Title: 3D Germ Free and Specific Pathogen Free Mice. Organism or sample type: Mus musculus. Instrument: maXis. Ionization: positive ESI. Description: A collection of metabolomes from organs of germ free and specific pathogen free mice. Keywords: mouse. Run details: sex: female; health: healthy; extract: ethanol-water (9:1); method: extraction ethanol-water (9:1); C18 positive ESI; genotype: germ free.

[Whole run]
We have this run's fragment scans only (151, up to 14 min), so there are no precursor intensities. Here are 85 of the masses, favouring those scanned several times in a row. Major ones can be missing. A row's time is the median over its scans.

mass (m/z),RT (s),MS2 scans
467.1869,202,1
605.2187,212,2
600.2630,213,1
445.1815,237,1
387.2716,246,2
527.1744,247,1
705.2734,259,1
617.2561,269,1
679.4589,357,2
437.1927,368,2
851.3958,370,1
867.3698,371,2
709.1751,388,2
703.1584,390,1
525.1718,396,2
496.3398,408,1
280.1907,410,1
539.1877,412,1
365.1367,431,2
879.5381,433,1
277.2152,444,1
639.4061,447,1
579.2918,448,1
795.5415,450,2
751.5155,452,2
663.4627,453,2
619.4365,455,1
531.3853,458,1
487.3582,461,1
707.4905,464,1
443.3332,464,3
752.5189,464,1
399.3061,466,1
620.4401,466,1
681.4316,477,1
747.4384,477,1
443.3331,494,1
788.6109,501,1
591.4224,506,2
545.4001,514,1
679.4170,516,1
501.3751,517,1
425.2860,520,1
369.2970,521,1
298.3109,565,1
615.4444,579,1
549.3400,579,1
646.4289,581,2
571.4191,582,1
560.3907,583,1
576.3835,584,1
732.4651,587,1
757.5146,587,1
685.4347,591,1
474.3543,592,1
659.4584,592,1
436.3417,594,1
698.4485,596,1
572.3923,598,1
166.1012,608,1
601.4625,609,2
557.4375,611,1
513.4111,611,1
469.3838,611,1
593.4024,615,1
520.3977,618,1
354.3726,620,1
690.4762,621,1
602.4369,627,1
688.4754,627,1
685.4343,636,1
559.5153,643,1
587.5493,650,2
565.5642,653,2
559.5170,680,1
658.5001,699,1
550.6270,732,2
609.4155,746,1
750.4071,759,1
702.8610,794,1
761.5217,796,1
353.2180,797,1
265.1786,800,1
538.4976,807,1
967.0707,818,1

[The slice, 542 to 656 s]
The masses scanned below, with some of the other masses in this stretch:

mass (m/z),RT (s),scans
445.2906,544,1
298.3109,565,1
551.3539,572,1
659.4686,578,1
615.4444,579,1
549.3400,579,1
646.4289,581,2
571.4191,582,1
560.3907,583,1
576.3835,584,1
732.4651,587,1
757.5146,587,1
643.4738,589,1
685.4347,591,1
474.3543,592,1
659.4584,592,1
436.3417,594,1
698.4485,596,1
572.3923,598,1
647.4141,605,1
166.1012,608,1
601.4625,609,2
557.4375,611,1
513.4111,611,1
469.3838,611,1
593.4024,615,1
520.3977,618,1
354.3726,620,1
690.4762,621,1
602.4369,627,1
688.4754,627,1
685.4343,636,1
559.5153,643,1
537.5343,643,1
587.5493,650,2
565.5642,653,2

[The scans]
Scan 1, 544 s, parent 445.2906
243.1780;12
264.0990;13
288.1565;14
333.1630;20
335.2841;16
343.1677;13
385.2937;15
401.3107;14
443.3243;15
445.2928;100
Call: Tentative composition C25H42NaO5+. This ion alone may not settle the call. Much of the strong signal is not assigned to this ion.

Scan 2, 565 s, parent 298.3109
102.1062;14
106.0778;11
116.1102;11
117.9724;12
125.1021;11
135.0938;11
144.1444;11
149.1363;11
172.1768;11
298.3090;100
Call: Tentative composition C19H40NO+. Much of the strong signal is not assigned to this ion.

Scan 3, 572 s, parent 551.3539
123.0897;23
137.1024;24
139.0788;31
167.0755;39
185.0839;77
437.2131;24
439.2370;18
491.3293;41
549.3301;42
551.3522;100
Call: Ion formula C29H52NaO8+; adduct and structure open. This scan alone may not settle the call.

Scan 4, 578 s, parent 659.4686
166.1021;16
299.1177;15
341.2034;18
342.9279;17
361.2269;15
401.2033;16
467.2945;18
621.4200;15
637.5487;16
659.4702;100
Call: Tentative composition C34H68NaO10+. This ion alone may not settle the call. Much of the strong signal is not assigned to this ion.

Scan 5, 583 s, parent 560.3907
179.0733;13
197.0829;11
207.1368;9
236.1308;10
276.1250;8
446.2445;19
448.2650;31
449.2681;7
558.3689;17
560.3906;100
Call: Tentative composition C31H55NNaO6+. This scan alone may not settle the call.

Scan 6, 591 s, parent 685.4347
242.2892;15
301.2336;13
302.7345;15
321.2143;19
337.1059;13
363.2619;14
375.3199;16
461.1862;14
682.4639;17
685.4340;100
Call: Ion formula C42H63NaO4P+; adduct and structure open. This ion alone may not settle the call.

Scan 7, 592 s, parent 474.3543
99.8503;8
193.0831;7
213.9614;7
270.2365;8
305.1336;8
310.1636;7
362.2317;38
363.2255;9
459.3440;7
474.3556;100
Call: Tentative composition C29H48NO4+. This scan alone may not settle the call.

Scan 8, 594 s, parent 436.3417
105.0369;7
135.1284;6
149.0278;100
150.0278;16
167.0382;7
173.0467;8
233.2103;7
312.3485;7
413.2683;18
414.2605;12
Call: Tentative composition C26H46NO4+. Much of the strong signal is not assigned to this ion.

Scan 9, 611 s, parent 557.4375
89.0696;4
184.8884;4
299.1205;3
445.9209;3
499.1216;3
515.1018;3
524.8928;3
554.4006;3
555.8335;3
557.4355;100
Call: Tentative composition C30H62NaO7+. This ion alone may not settle the call.

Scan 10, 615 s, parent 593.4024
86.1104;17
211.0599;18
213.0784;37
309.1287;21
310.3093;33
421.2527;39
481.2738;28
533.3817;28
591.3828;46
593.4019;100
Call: Tentative composition C32H58NaO8+. This scan alone may not settle the call.

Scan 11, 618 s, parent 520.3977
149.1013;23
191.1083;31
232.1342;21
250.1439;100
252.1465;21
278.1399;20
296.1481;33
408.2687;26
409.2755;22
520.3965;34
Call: Tentative composition C31H54NO5+. Much of the strong signal is not assigned to this ion.

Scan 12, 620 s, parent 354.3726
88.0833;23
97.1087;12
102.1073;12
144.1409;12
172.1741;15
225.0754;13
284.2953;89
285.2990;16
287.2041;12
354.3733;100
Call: C23H48NO+; most likely C23H47NO as [M+H]+. No structure assigned. Much of the strong signal is not assigned to this ion.

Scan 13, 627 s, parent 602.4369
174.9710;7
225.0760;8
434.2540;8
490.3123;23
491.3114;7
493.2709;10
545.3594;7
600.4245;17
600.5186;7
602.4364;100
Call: Tentative composition C34H61NNaO6+. This scan alone may not settle the call.

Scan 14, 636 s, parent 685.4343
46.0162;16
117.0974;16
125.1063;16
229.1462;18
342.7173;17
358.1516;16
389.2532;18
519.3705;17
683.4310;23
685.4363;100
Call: Ion formula C42H63NaO4P+; adduct and structure open. This ion alone may not settle the call. Much of the strong signal is not assigned to this ion.

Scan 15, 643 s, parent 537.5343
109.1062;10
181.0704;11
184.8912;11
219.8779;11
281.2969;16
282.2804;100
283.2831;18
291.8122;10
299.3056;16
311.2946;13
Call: Tentative composition C34H69N2O2+. (p = 0.84).
Annotated peaks:
- 281.2969 = C18H37N2+
- 282.2804 = C18H36NO+
- 299.3056 = C18H39N2O+
- 311.2946 = C20H39O2+
Structure candidates for C34H68N2O2 [M+H]+, most likely first:
- N-[2-(hexadecanoylamino)ethyl]hexadecanamide, CCCCCCCCCCCCCCCC(=O)NCCNC(=O)CCCCCCCCCCCCCCC: 0.29
- 2-hexyl-N-[2-(2-hexyldecanoylamino)ethyl]decanamide, CCCCCCCCC(CCCCCC)C(=O)NCCNC(=O)C(CCCCCC)CCCCCCCC: 0.08
- something else: 0.63

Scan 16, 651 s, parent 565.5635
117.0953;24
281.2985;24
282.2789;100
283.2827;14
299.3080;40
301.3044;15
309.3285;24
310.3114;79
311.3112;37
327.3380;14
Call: Ion formula C36H73N2O2+; adduct and structure open. This scan alone may not settle the call. Much of the strong signal is not assigned to this ion.

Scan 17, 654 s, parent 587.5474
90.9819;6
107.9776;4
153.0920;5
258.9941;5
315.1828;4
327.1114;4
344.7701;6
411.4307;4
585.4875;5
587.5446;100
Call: Tentative composition C36H72N2NaO2+. This ion alone may not settle the call.

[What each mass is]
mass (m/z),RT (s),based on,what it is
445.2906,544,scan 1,tentatively C25H42NaO5+ (the spectrum may be mixed)
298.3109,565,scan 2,tentatively C19H40NO+ (the spectrum may be mixed)
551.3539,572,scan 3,probably C29H52NaO8+
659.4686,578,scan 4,tentatively C34H68NaO10+ (the spectrum may be mixed)
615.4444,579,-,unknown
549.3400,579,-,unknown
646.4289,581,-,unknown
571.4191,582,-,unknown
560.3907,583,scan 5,tentatively C31H55NNaO6+
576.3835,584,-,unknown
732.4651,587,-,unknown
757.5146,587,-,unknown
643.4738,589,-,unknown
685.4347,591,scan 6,probably C42H63NaO4P+
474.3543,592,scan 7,tentatively C29H48NO4+
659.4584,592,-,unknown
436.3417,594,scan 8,tentatively C26H46NO4+ (the spectrum may be mixed)
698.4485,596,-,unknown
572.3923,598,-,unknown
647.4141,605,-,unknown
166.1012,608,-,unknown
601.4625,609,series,"likely an ethoxylated polymer, one of a series 44.026 Da apart in neutral mass"
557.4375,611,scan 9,"tentatively C30H62NaO7+, in a PEG-type series, so probably a contaminant"
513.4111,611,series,"likely an ethoxylated polymer, one of a series 44.026 Da apart in neutral mass"
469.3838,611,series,"likely an ethoxylated polymer, one of a series 44.026 Da apart in neutral mass"
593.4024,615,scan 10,tentatively C32H58NaO8+
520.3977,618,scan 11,tentatively C31H54NO5+ (the spectrum may be mixed)
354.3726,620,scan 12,probably C23H47NO [M+H]+ (the spectrum may be mixed)
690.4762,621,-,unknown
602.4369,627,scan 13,tentatively C34H61NNaO6+
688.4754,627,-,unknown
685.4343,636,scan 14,probably C42H63NaO4P+ (the spectrum may be mixed)
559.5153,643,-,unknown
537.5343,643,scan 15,tentatively C34H69N2O2+
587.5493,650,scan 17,tentatively C36H72N2NaO2+
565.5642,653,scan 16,probably C36H73N2O2+ (the spectrum may be mixed)